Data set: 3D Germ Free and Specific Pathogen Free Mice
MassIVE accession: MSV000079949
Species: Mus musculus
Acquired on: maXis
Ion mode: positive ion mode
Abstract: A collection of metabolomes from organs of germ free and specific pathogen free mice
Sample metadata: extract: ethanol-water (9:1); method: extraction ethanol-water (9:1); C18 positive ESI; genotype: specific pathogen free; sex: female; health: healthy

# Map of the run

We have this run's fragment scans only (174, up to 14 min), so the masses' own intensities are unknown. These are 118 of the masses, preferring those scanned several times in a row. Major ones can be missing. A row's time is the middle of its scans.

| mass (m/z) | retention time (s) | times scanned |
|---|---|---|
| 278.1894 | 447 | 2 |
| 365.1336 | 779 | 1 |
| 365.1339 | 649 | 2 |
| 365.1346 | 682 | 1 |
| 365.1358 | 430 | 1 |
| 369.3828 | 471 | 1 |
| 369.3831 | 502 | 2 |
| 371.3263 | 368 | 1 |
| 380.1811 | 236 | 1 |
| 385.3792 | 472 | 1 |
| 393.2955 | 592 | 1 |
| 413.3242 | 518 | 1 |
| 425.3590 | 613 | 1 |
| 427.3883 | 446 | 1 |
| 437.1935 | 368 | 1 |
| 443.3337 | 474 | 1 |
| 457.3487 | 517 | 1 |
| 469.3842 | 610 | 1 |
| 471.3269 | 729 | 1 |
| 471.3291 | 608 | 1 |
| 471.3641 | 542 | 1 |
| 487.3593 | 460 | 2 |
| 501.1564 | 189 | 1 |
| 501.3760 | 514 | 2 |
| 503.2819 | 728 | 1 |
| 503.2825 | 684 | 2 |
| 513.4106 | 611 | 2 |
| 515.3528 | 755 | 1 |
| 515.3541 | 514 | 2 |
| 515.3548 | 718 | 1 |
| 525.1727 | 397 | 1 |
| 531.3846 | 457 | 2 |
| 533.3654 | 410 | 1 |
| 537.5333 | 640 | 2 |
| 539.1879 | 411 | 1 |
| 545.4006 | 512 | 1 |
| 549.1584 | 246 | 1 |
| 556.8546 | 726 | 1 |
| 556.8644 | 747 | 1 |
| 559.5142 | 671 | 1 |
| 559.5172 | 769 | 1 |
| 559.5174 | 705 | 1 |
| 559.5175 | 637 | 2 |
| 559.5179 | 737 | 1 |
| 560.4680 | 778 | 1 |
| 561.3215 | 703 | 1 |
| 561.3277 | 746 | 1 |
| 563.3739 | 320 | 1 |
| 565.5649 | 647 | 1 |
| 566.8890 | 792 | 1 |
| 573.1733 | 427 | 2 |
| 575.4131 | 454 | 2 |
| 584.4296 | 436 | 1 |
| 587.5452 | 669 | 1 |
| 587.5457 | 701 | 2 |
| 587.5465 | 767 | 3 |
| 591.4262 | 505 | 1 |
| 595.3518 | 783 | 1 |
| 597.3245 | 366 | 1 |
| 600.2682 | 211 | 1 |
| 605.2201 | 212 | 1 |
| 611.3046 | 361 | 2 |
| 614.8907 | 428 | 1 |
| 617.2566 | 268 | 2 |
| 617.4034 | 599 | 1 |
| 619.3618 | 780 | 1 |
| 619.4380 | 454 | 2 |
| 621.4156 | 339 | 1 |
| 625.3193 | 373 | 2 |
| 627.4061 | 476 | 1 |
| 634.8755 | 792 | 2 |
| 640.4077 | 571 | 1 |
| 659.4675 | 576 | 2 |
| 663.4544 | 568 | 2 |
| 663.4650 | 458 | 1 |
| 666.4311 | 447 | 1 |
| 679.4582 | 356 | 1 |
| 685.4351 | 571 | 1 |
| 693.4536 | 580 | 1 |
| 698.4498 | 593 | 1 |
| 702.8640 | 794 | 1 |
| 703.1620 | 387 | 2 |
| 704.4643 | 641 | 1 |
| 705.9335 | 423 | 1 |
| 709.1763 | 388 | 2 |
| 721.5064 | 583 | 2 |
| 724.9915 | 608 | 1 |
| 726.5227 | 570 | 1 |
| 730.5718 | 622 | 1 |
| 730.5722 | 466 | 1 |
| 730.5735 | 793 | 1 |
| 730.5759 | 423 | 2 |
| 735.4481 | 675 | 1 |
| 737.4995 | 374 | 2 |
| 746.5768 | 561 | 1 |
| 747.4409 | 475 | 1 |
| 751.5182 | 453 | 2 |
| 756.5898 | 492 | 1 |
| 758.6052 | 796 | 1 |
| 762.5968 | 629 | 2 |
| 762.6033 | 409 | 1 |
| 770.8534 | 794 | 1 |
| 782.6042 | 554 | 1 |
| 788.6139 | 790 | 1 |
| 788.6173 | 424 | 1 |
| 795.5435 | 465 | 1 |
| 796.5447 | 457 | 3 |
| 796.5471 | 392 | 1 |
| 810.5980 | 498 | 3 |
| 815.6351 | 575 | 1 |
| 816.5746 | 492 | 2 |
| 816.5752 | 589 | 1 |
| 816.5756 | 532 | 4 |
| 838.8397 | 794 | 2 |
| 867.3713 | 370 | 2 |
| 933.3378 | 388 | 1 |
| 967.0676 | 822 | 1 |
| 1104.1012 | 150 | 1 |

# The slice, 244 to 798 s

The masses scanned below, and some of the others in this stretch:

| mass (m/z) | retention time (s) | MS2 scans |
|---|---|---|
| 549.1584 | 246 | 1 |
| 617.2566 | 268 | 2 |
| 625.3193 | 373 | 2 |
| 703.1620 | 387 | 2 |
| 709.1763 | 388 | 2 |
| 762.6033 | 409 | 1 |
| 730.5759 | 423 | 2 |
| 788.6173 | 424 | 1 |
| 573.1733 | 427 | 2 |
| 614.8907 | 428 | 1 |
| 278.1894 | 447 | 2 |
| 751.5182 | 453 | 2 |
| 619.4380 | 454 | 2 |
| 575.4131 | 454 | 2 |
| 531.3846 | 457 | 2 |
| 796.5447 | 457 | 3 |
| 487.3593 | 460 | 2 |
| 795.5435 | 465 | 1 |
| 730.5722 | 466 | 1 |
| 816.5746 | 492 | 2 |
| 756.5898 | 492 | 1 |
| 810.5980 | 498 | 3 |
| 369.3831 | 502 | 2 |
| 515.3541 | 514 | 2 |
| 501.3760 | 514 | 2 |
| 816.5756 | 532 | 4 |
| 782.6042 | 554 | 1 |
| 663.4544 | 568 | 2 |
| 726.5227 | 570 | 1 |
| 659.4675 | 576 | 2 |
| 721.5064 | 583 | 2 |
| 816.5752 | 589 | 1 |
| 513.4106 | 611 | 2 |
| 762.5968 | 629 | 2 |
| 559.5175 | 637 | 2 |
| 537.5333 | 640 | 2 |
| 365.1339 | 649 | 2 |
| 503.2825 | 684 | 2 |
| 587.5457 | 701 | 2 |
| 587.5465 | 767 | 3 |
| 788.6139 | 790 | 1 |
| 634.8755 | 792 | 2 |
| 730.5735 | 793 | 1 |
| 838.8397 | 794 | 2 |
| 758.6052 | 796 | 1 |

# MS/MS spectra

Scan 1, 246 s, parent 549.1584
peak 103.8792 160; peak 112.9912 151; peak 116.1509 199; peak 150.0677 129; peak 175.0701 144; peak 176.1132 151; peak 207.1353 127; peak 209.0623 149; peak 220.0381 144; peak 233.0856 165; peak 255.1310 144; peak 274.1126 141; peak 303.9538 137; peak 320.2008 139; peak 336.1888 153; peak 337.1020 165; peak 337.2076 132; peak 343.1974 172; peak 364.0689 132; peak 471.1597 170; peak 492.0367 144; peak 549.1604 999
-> The ion is C24H30NaO13+. This ion alone may not settle the call. Some main peaks are unassigned, so the spectrum may be mixed.

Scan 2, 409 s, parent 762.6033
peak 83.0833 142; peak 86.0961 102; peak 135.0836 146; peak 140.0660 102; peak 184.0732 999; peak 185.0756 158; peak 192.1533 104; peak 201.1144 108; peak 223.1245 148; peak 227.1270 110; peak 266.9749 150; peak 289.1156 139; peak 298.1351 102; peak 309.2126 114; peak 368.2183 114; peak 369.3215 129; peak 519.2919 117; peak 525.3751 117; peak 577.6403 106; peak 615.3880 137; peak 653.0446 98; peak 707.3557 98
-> [M+H]+ of PC 34:0, C42H84NO8P (rule-based lipid annotation). Only the total of carbons and double bonds is known.
Fragment ions:
  86.0961 C5H12N+
  184.0732 C5H15NO4P+
  201.1144 C13H15NO+•
  227.1270 C12H19O4+
  368.2183 C16H35NO6P+

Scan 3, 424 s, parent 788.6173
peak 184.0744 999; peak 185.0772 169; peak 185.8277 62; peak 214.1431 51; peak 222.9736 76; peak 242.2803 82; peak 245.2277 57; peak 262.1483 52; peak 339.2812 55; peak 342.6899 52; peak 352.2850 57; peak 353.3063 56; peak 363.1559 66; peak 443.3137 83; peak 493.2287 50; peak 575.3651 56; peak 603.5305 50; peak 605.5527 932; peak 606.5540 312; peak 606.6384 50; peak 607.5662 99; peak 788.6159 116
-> phosphatidylcholine; PC 36:1; C44H86NO8P; [M+H]+.
Fragment ions:
  184.0744 C5H15NO4P+
  214.1431 C11H20NO3+
  245.2277 C18H29+
  352.2850 C21H38NO3+
  353.3063 C22H41O3+
  363.1559 C16H28O7P+
  443.3137 C21H48O7P+
  607.5662 C39H75O4+
  788.6159 C44H87NO8P+ precursor

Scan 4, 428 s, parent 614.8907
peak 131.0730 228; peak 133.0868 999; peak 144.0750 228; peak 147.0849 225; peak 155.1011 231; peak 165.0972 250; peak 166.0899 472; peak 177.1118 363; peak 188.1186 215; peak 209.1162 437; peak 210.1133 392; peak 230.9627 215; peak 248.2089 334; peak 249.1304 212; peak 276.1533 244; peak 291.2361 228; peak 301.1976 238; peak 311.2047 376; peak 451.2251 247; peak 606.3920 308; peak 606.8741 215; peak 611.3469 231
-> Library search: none. No formula scored well. Fragments with one fitting formula: 133.0868 C6H13O3+.

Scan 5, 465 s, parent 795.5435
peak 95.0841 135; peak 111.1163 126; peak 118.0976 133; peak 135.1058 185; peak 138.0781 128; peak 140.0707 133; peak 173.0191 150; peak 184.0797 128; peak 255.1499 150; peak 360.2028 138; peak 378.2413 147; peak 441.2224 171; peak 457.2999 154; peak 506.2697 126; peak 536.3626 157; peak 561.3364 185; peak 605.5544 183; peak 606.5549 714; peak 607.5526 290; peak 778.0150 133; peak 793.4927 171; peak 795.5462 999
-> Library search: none. No formula scored well. Fragments with one fitting formula: 118.0976 C4H12N3O+, 111.1163 C8H15+.

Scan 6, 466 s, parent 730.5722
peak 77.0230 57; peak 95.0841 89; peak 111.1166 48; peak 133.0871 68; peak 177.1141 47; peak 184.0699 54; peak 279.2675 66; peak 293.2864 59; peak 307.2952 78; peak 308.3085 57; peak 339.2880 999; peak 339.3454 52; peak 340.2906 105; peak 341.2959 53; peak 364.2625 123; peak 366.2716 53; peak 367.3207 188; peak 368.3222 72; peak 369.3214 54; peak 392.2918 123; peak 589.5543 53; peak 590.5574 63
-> The ion is C41H81NO7P+. Class: Glycerophospholipids.
Fragment ions:
  77.0230 C2H5O3+
  111.1166 C8H15+
  279.2675 C19H35O+
  339.2880 C21H39O3+
  367.3207 C23H43O3+
  392.2918 C20H43NO4P+
  589.5543 C39H73O3+

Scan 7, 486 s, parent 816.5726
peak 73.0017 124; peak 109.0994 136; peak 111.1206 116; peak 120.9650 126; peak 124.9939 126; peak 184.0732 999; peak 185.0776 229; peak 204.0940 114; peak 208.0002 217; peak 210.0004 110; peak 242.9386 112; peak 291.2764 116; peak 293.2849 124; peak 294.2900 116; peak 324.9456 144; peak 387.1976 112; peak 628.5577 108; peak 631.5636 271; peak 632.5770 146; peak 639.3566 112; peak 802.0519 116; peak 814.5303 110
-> Likely the lipid PS 38:2 (C44H82NO10P, [M+H]+).
Fragment ions:
  184.0732 C5H15NO4P+
  208.0002 C5H7NO6P+
  210.0004 CH9NO9P+
  293.2849 C20H37O+
  631.5636 C41H75O4+
  632.5770 C37H79NO4P+

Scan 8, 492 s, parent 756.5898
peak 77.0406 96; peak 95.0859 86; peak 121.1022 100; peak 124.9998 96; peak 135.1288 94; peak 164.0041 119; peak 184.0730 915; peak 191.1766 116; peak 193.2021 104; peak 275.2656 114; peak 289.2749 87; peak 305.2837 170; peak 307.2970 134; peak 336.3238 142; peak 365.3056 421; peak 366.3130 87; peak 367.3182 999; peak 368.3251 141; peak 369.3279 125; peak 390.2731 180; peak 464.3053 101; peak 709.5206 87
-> The ion is C43H83NO7P+.

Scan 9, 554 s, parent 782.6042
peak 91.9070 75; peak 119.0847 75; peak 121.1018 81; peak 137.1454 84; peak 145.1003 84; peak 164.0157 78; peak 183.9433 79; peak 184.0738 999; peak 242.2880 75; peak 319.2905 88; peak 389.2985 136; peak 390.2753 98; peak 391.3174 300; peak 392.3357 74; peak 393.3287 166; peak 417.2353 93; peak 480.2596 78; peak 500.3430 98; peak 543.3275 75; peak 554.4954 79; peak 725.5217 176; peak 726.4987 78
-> Tentative composition C45H85NO7P+.
Fragment ions:
  119.0847 C9H11+
  121.1018 C9H13+
  145.1003 C11H13+
  184.0738 C5H15NO4P+
  390.2753 C20H41NO4P+
  554.4954 C37H64NO2+

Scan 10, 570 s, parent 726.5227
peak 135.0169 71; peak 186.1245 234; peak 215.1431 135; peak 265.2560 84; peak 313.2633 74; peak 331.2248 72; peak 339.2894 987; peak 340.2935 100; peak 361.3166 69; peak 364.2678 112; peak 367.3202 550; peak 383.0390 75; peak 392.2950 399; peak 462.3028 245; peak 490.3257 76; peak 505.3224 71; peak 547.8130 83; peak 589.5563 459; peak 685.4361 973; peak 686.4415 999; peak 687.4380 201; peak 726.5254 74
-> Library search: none. No formula scored well.

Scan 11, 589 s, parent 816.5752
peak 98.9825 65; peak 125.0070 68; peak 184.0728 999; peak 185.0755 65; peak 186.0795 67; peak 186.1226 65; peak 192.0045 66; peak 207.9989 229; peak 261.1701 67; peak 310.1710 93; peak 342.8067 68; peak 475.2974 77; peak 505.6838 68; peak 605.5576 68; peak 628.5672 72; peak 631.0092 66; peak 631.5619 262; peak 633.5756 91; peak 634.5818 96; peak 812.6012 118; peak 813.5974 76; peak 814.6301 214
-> A weak lead: PC 36:3;O2, C44H82NO10P, [M+H]+.
Fragment ions:
  184.0728 C5H15NO4P+
  192.0045 C5H7NO5P+
  261.1701 C13H25O5+
  628.5672 C41H74NO3+

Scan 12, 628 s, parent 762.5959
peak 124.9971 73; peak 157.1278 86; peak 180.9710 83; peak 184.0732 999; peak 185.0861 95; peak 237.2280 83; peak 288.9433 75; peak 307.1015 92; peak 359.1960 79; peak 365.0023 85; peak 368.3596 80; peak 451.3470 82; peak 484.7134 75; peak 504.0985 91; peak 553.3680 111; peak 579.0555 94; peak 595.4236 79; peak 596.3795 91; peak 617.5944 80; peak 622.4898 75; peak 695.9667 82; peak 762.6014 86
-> Lipid: PC 34:0 (C42H84NO8P, [M+H]+).
Fragment ions:
  184.0732 C5H15NO4P+
  359.1960 C18H32O5P+
  762.6014 C42H85NO8P+ precursor

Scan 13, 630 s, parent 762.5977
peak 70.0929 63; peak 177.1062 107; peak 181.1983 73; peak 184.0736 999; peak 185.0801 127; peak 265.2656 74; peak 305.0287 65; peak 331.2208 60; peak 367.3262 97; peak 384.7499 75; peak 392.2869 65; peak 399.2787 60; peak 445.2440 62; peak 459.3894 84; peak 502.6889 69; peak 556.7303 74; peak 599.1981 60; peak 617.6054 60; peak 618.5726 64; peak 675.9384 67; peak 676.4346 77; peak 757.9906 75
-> phosphatidylcholine; PC 34:0; C42H84NO8P; [M+H]+.
Fragment ions:
  184.0736 C5H15NO4P+
  185.0801 C9H13O4+

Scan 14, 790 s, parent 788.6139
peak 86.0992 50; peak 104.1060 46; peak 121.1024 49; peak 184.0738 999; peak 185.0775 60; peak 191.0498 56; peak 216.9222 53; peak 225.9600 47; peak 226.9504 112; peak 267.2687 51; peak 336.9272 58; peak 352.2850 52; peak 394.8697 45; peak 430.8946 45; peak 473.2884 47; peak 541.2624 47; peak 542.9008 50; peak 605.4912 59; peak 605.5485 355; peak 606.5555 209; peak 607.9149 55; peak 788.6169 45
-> PC 36:1, C44H86NO8P, [M+H]+; phosphatidylcholine by its class-specific fragments.
Fragment ions:
  104.1060 C5H14NO+
  184.0738 C5H15NO4P+
  267.2687 C18H35O+
  352.2850 C21H38NO3+
  605.4912 C34H70O6P+
  605.5485 C39H73O4+
  606.5555 C35H77NO4P+
  788.6169 C44H87NO8P+ precursor

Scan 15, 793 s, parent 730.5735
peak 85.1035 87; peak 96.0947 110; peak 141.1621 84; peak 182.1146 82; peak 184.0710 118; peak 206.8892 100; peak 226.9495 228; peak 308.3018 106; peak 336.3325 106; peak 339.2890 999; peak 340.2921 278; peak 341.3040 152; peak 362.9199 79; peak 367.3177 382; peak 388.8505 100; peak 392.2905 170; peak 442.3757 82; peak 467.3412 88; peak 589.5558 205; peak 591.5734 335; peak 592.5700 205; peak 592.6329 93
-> The ion is C41H81NO7P+.
Fragment ions:
  339.2890 C21H39O3+
  341.3040 C21H41O3+
  392.2905 C20H43NO4P+
  589.5558 C39H73O3+
  591.5734 C39H75O3+

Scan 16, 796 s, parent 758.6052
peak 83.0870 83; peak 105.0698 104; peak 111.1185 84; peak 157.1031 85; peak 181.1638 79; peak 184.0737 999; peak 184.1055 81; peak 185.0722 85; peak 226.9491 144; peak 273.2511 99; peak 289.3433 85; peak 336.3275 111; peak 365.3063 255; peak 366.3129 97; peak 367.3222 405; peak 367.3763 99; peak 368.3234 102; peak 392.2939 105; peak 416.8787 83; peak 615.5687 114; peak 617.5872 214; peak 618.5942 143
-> Tentative composition C43H85NO7P+.
Fragment ions:
  105.0698 C8H9+
  184.0737 C5H15NO4P+
  336.3275 C22H42NO+
  365.3063 C23H41O3+
  366.3129 C19H45NO3P+
  367.3222 C23H43O3+
  615.5687 C41H75O3+
  617.5872 C41H77O3+
  618.5942 C37H81NO3P+

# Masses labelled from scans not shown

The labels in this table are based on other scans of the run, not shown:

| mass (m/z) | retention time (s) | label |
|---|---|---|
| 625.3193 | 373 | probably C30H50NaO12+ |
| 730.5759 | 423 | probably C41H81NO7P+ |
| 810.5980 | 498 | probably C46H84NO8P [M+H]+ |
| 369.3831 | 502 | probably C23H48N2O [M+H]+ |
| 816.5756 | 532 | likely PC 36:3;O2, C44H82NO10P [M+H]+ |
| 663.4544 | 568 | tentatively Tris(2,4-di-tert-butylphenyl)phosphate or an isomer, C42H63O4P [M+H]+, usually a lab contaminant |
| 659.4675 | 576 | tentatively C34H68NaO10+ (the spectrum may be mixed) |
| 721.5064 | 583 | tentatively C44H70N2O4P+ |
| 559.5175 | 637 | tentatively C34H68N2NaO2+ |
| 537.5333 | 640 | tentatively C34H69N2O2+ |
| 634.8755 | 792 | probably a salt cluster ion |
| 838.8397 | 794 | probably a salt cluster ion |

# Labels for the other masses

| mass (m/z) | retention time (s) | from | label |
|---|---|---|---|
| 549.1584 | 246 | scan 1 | probably C24H30NaO13+ (the spectrum may be mixed) |
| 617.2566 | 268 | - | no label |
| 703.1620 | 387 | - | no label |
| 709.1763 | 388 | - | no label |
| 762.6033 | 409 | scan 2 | PC 34:0, C42H84NO8P [M+H]+ |
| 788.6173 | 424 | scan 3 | PC 36:1, C44H86NO8P [M+H]+ |
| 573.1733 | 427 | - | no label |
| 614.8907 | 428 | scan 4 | no label |
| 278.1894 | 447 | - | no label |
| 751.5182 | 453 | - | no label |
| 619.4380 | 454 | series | likely an ethoxylated polymer, in a series 44.026 Da apart in neutral mass |
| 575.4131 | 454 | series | likely an ethoxylated polymer, in a series 44.026 Da apart in neutral mass |
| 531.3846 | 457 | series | likely an ethoxylated polymer, in a series 44.026 Da apart in neutral mass |
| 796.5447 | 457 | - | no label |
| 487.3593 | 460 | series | likely an ethoxylated polymer, in a series 44.026 Da apart in neutral mass |
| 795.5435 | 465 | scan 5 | no label |
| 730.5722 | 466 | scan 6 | C41H81NO7P+ |
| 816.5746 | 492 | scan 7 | likely PS 38:2, C44H82NO10P [M+H]+ |
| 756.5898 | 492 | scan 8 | probably C43H83NO7P+ |
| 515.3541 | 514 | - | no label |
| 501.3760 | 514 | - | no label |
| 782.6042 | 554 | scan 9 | tentatively C45H85NO7P+ |
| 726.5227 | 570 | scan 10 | no label |
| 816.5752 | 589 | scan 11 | tentatively PC 36:3;O2, C44H82NO10P [M+H]+ |
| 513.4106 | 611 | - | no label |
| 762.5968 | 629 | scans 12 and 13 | PC 34:0, C42H84NO8P [M+H]+ |
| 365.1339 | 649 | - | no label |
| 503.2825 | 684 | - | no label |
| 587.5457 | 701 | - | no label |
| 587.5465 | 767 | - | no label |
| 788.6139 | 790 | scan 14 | PC 36:1, C44H86NO8P [M+H]+ |
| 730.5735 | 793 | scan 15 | C41H81NO7P+ |
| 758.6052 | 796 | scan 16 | tentatively C43H85NO7P+ |